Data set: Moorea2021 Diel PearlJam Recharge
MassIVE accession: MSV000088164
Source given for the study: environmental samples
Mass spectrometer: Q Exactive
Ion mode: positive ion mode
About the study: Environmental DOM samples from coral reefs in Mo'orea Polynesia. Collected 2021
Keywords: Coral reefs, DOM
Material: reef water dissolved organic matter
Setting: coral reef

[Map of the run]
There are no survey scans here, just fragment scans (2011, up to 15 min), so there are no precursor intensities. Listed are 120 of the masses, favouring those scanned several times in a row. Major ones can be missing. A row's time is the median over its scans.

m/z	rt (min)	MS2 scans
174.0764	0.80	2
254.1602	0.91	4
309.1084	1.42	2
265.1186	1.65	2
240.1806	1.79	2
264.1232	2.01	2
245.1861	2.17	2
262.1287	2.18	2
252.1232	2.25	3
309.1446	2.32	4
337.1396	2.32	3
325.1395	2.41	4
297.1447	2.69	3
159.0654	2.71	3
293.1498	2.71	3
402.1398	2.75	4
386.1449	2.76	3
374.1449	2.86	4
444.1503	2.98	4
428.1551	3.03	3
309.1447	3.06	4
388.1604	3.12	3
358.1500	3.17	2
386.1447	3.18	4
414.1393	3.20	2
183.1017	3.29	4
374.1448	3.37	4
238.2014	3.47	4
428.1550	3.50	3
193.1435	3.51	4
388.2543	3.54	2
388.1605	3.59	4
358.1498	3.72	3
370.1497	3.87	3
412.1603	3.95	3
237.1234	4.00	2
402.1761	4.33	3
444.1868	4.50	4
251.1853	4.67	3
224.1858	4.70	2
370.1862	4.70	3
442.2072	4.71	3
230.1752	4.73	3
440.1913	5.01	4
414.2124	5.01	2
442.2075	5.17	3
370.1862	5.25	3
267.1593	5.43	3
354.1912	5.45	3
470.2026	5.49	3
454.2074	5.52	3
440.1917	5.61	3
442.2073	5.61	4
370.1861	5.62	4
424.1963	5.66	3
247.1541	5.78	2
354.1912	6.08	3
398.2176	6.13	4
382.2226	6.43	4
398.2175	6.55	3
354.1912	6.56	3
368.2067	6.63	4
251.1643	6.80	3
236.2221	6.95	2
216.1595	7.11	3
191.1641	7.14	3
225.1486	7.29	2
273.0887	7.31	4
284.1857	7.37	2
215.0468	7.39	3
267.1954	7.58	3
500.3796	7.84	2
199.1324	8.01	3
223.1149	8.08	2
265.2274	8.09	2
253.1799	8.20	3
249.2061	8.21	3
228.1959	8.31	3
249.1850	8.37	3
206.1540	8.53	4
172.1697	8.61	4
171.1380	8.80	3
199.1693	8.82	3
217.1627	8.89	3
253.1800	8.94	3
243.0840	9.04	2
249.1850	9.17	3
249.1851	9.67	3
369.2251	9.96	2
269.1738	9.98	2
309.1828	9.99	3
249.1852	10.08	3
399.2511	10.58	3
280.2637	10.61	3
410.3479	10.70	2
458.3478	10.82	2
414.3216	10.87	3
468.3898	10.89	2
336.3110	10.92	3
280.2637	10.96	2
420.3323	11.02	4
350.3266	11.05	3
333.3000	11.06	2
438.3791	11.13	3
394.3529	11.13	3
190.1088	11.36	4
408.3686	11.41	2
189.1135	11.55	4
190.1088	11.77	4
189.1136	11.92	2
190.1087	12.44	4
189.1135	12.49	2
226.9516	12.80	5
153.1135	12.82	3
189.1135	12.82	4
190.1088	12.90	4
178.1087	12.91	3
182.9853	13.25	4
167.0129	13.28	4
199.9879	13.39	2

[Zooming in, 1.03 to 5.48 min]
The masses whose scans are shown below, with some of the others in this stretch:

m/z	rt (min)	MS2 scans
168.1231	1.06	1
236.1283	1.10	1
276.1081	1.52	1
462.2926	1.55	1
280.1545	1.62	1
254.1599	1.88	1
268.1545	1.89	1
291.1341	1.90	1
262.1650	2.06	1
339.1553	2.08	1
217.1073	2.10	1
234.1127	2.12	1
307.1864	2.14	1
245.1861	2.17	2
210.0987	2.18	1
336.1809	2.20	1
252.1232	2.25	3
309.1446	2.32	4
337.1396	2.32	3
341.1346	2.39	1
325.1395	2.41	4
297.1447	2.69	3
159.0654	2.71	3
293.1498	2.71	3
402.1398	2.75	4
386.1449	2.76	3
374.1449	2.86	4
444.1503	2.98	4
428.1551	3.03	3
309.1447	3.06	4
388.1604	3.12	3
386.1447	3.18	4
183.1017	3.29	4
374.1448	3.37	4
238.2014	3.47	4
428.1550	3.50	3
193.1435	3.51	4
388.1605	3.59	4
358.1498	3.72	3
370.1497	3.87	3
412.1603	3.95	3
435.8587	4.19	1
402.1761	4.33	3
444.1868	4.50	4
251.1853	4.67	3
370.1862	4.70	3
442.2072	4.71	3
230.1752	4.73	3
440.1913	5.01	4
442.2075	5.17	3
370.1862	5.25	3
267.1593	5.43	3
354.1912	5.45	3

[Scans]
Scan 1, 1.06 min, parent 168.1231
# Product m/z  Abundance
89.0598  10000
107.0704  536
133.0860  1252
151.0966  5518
[M+NH4]+ of C6H14O4, probably Triethylene glycol, OCCOCCOCCO. (p = 0.81).
Chance of each structure for C6H14O4 [M+NH4]+: Triethylene glycol, OCCOCCOCCO 0.81; not listed 0.19
Peak formulas, by exact mass: 151.0966 C6H15O4+ (loss of NH3); 133.0860 C6H13O3+ (loss of H2O + NH3); 107.0704 C4H11O3+ (piece *OCCOCCO); 89.0598 C4H9O2+ (piece *CCOCCO)

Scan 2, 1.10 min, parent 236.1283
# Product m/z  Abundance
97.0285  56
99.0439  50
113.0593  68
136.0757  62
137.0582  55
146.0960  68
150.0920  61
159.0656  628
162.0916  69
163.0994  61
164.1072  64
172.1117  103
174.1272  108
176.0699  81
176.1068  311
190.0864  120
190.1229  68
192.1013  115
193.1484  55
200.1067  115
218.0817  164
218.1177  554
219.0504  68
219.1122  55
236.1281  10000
Ion formula probably C13H18NO3+. (p = 0.80).
Peak formulas, by exact mass: 236.1281 precursor; 218.1177 C13H16NO2+ (loss of H2O); 200.1067 C13H14NO+ (loss of 2 H2O); 192.1013 C11H14NO2+ (loss of C2H4O); 190.1229 C12H16NO+ (loss of CH2O2); 190.0864 C11H12NO2+ (loss of C2H6O); 176.1068 C11H14NO+ (loss of C2H4O2); 176.0699 C10H10NO2+ (loss of C3H8O); 174.1272 C12H16N+ (loss of CH2O3); 172.1117 C12H14N+ (loss of CH2O2 + H2O); 164.1072 C10H14NO+ (loss of C3H4O2); 162.0916 C10H12NO+ (loss of C3H6O2); 150.0920 C9H12NO+ (loss of C4H6O2); 146.0960 C10H12N+ (loss of C3H6O3); 136.0757 C8H10NO+; 113.0593 C6H9O2+; 99.0439 C5H7O2+; 97.0285 C5H5O2+

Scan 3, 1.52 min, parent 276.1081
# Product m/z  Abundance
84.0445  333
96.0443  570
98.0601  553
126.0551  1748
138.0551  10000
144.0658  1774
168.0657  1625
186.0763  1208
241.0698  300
[M+H-H2O]+ of C11H19NO8, probably N-Acetylmuramic Acid, CC(=O)NC1C(O)OC(CO)C(O)C1OC(C)C(=O)O. (p = 0.77). Likely class: Organooxygen compounds.
Chance of each structure: N-Acetylmuramic Acid, CC(=O)NC1C(O)OC(CO)C(O)C1OC(C)C(=O)O as [M+H-H2O]+ 0.77; CC(O)=NC1C2OCC(O2)C(O)C1OC(C)C(=O)O as [M+H]+ 0.13; not listed 0.10
Peak formulas, by exact mass: 186.0763 C8H12NO4+ (loss of C3H6O3); 168.0657 C8H10NO3+; 144.0658 C6H10NO3+; 138.0551 C7H8NO2+; 126.0551 C6H8NO2+; 98.0601 C5H8NO+; 96.0443 C5H6NO+

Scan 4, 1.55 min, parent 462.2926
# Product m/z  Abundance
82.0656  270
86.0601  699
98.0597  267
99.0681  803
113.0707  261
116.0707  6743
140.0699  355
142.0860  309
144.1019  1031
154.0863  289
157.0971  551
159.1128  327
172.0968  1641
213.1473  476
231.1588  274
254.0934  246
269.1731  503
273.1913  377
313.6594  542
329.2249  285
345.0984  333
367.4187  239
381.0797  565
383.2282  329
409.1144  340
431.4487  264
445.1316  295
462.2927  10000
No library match. Tentative formulas, best first: C20H40N5O7+, score 0.12. Small ions: 172.0968 C8H14NO3+, 157.0971 C7H13N2O2+, 144.1019 C7H14NO2+, 116.0707 C5H10NO2+, 86.0601 C4H8NO+.

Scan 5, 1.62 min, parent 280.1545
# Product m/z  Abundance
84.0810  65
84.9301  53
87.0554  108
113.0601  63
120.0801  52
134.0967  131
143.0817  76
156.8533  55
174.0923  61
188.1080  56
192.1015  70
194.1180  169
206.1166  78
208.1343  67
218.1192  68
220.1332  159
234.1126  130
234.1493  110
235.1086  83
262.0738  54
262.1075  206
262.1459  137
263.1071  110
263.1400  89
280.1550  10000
The ion is C15H22NO4+. (p = 0.97).
Peak formulas, by exact mass: 280.1550 precursor; 234.1493 C14H20NO2+ (loss of CH2O2); 234.1126 C13H16NO3+ (loss of C2H6O); 220.1332 C13H18NO2+ (loss of C2H4O2); 208.1343 C12H18NO2+ (loss of C3H4O2); 194.1180 C11H16NO2+ (loss of C4H6O2); 192.1015 C11H14NO2+ (loss of C4H8O2); 188.1080 C12H14NO+ (loss of C3H8O3); 174.0923 C11H12NO+; 134.0967 C9H12N+; 120.0801 C8H10N+; 113.0601 C6H9O2+; 84.0810 C5H10N+

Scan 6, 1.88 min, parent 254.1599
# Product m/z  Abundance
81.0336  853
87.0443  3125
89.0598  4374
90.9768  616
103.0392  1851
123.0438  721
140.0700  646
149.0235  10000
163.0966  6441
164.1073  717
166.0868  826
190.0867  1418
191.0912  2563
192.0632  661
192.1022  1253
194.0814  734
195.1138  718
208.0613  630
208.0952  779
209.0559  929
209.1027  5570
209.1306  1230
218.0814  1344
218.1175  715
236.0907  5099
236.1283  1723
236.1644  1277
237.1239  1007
Ion formula probably C10H24NO6+.

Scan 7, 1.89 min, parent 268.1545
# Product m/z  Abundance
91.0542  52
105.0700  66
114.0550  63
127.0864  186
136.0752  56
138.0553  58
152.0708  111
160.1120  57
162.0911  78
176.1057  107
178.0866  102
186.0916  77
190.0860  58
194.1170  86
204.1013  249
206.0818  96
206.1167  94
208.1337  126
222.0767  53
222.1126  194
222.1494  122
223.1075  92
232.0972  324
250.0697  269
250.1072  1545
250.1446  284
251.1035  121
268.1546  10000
The ion is C14H22NO4+.

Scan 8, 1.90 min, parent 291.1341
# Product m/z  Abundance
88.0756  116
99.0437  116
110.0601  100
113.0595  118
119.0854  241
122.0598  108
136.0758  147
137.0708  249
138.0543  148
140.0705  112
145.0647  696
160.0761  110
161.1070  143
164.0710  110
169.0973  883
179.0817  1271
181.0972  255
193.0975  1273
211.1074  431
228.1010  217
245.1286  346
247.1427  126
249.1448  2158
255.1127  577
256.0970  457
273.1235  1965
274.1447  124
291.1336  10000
Likely formula C15H18N2O4 ([M+H]+, ion C15H19N2O4+). (p = 0.72).
Peak formulas, by exact mass: 291.1336 precursor; 273.1235 C15H17N2O3+ (loss of H2O); 256.0970 C15H14NO3+ (loss of H2O + NH3); 255.1127 C15H15N2O2+ (loss of 2 H2O); 245.1286 C14H17N2O2+ (loss of CH2O2); 211.1074 C10H15N2O3+ (loss of C5H4O); 193.0975 C10H13N2O2+ (loss of C5H6O2); 181.0972 C9H13N2O2+; 179.0817 C9H11N2O2+; 169.0973 C8H13N2O2+; 164.0710 C9H10NO2+; 161.1070 C10H13N2+; 160.0761 C10H10NO+; 145.0647 C10H9O+; 140.0705 C7H10NO2+; 138.0543 C7H8NO2+; 137.0708 C7H9N2O+; 136.0758 C8H10NO+; 122.0598 C7H8NO+; 119.0854 C9H11+; 113.0595 C6H9O2+; 110.0601 C6H8NO+; 99.0437 C5H7O2+; 88.0756 C4H10NO+

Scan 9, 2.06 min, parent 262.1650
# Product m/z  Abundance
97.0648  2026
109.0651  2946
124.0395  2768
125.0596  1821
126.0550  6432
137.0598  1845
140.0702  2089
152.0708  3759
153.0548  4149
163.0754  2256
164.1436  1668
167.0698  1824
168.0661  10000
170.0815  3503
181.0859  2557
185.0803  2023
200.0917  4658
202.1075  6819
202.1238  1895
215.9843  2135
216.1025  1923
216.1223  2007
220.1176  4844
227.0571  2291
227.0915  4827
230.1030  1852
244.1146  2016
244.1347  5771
Ion formula probably C12H24NO5+. This spectrum alone may not be enough to confirm it. (p = 0.81).
Peak formulas, by exact mass: 220.1176 C9H18NO5+ (loss of C3H6); 216.1223 C10H18NO4+ (loss of C2H6O); 202.1075 C9H16NO4+ (loss of C3H8O); 200.0917 C9H14NO4+; 185.0803 C9H13O4+; 181.0859 C10H13O3+; 167.0698 C9H11O3+; 164.1436 C11H18N+; 163.0754 C10H11O2+; 137.0598 C8H9O2+; 125.0596 C7H9O2+; 109.0651 C7H9O+; 97.0648 C6H9O+

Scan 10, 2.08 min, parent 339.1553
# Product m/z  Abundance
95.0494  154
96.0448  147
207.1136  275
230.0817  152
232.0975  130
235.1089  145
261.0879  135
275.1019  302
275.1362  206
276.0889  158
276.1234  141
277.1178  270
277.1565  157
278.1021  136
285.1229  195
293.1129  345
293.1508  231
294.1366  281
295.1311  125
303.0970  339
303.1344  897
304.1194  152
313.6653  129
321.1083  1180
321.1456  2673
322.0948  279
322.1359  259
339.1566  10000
Ion formula probably C16H23N2O6+. (p = 0.64).
Peak formulas, by exact mass: 339.1566 precursor; 321.1456 C16H21N2O5+ (loss of H2O); 303.1344 C16H19N2O4+ (loss of 2 H2O); 293.1508 C15H21N2O4+ (loss of CH2O2); 293.1129 C14H17N2O5+ (loss of C2H6O); 285.1229 C16H17N2O3+ (loss of 3 H2O); 278.1021 C14H16NO5+ (loss of C2H7NO); 277.1178 C14H17N2O4+ (loss of C2H6O2); 276.1234 C15H18NO4+ (loss of CH5NO2); 261.0879 C13H13N2O4+; 235.1089 C12H15N2O3+; 232.0975 C13H14NO3+; 230.0817 C13H12NO3+; 207.1136 C11H15N2O2+; 96.0448 C5H6NO+; 95.0494 C6H7O+

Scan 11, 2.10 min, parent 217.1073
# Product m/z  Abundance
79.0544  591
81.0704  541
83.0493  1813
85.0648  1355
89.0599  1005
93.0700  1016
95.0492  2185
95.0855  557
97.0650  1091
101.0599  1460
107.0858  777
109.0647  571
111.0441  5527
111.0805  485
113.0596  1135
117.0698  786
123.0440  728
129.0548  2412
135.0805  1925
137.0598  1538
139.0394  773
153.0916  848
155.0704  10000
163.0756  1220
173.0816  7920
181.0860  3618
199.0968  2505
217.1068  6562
Likely formula C10H16O5 ([M+H]+, ion C10H17O5+). (p = 0.89).
Peak formulas, by exact mass: 217.1068 precursor; 199.0968 C10H15O4+ (loss of H2O); 181.0860 C10H13O3+ (loss of 2 H2O); 173.0816 C8H13O4+ (loss of C2H4O); 163.0756 C10H11O2+ (loss of 3 H2O); 155.0704 C8H11O3+ (loss of C2H6O2); 153.0916 C9H13O2+ (loss of CH2O2 + H2O); 139.0394 C7H7O3+; 137.0598 C8H9O2+; 135.0805 C9H11O+; 129.0548 C6H9O3+ (loss of C4H8O2); 123.0440 C7H7O2+; 117.0698 C9H9+; 113.0596 C6H9O2+; 111.0805 C7H11O+; 111.0441 C6H7O2+; 109.0647 C7H9O+; 107.0858 C8H11+; 101.0599 C5H9O2+; 97.0650 C6H9O+; 95.0855 C7H11+; 95.0492 C6H7O+; 93.0700 C7H9+; 89.0599 C4H9O2+; 85.0648 C5H9O+; 83.0493 C5H7O+; 81.0704 C6H9+; 79.0544 C6H7+

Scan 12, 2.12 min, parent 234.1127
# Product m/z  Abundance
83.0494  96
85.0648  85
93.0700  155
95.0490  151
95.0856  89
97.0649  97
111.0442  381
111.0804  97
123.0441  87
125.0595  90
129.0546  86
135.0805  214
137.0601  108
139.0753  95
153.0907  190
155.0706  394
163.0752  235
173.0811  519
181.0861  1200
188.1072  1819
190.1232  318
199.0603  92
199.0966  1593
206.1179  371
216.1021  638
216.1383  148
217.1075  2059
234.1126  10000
Ion formula probably C13H16NO3+. (p = 0.78).
Peak formulas, by exact mass: 234.1126 precursor; 216.1021 C13H14NO2+ (loss of H2O); 206.1179 C12H16NO2+ (loss of CO); 190.1232 C12H16NO+ (loss of CO2); 188.1072 C12H14NO+ (loss of CH2O2); 181.0861 C10H13O3+ (loss of C3H3N); 163.0752 C10H11O2+ (loss of C3H5NO); 155.0706 C8H11O3+ (loss of C5H5N); 153.0907 C9H13O2+ (loss of C4H3NO); 139.0753 C8H11O2+ (loss of C5H5NO); 137.0601 C8H9O2+ (loss of C5H7NO); 135.0805 C9H11O+ (loss of C4H5NO2); 129.0546 C6H9O3+; 125.0595 C7H9O2+; 123.0441 C7H7O2+; 111.0804 C7H11O+; 111.0442 C6H7O2+; 97.0649 C6H9O+; 95.0856 C7H11+; 95.0490 C6H7O+; 93.0700 C7H9+; 85.0648 C5H9O+; 83.0494 C5H7O+

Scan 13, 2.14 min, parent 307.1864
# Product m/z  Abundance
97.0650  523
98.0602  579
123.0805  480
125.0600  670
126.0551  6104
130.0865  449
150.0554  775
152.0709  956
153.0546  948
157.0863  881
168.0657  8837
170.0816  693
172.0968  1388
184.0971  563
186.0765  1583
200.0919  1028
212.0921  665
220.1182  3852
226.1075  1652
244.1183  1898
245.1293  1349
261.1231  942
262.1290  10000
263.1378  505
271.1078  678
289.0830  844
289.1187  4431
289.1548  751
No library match. No confident formula. Neutral losses: C2H7N to 262.1290. Small ions: 172.0968 C8H14NO3+, 157.0863 C8H13O3+, 125.0600 C7H9O2+, 98.0602 C5H8NO+, 97.0650 C6H9O+.

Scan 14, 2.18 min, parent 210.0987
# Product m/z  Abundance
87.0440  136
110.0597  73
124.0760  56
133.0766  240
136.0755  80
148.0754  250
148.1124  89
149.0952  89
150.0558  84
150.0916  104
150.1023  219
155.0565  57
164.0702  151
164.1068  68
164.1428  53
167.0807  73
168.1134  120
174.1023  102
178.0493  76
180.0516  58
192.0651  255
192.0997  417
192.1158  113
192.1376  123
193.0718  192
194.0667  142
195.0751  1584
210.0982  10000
Ion formula probably C8H12N5O2+. (p = 0.64).
Peak formulas, by exact mass: 210.0982 precursor; 195.0751 C7H9N5O2+•; 194.0667 C7H8N5O2+ (loss of CH4); 193.0718 C8H9N4O2+ (loss of NH3); 192.0651 C8H8N4O2+•; 148.0754 C7H8N4+•; 110.0597 C6H8NO+; 87.0440 C4H7O2+

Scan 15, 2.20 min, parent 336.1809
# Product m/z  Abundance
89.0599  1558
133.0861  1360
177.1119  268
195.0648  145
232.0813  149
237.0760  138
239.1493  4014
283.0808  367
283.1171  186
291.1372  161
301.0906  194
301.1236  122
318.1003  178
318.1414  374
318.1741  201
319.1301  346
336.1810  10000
Ion formula probably C18H26NO5+. This spectrum alone may not be enough to confirm it.

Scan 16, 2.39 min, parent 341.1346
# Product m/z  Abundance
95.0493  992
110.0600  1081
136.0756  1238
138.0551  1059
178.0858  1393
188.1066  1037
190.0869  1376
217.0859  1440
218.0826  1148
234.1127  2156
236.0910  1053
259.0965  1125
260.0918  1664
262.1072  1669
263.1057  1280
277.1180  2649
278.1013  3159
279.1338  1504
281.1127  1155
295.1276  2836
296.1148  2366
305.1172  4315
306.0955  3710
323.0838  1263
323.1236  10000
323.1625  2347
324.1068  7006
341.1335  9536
The ion is C15H21N2O7+.

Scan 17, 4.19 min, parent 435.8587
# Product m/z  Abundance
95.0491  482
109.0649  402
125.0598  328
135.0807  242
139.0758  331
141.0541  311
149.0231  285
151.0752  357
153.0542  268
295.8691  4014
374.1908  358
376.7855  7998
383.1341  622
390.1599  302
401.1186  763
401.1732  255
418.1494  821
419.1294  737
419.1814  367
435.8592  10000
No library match. No confident formula. Neutral losses: C3H9N to 376.7855. Small ions: 109.0649 C7H9O+, 95.0491 C6H7O+.

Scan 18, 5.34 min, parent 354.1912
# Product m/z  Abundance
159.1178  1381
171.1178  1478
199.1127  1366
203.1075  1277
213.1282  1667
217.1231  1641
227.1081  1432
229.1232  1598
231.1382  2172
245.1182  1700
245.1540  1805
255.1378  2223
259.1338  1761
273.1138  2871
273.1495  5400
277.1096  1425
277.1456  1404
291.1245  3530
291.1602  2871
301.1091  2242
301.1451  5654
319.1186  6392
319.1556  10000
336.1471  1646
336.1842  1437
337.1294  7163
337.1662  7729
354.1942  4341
Likely formula C18H24O6 ([M+NH4]+, ion C18H28NO6+).

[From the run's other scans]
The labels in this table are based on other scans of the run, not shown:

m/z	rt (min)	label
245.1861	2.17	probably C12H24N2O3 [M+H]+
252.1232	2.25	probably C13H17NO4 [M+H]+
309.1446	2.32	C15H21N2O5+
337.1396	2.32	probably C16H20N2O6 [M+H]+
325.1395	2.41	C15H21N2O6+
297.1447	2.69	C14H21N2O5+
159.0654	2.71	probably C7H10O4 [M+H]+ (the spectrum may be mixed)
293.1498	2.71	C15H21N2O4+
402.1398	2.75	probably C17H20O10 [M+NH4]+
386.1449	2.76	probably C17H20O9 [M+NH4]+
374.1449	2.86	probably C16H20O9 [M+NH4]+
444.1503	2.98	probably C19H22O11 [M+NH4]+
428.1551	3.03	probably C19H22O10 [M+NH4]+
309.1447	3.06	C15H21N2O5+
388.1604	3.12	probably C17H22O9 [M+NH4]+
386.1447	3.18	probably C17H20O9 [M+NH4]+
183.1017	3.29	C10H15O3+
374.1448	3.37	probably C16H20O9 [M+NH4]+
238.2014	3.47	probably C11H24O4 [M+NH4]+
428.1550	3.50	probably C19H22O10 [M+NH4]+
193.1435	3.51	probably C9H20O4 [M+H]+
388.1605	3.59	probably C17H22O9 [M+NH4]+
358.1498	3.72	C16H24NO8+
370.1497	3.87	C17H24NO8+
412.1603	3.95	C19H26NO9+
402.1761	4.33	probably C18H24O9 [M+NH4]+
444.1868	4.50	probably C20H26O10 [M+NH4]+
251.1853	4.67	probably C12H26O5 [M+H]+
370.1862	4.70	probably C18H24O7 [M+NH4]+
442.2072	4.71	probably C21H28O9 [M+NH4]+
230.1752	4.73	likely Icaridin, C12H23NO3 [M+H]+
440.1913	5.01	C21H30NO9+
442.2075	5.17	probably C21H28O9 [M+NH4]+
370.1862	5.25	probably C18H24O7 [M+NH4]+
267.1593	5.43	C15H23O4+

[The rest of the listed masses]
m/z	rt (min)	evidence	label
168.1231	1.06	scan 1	likely Triethylene glycol, C6H14O4 [M+NH4]+, usually a lab contaminant
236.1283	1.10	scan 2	tentatively C13H18NO3+
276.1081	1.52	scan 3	likely N-Acetylmuramic Acid, C11H19NO8 [M+H-H2O]+
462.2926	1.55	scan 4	unknown
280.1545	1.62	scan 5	C15H22NO4+
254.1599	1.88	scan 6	tentatively C10H24NO6+
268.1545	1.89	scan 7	probably C14H22NO4+
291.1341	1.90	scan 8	probably C15H18N2O4 [M+H]+
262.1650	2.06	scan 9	tentatively C12H24NO5+
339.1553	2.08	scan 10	tentatively C16H23N2O6+
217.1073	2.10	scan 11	probably C10H16O5 [M+H]+
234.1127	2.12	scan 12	tentatively C13H16NO3+
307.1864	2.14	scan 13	unknown
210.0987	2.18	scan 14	tentatively C8H12N5O2+
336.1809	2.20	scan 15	tentatively C18H26NO5+
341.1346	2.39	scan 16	probably C15H21N2O7+
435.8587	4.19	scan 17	unknown
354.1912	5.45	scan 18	probably C18H24O6 [M+NH4]+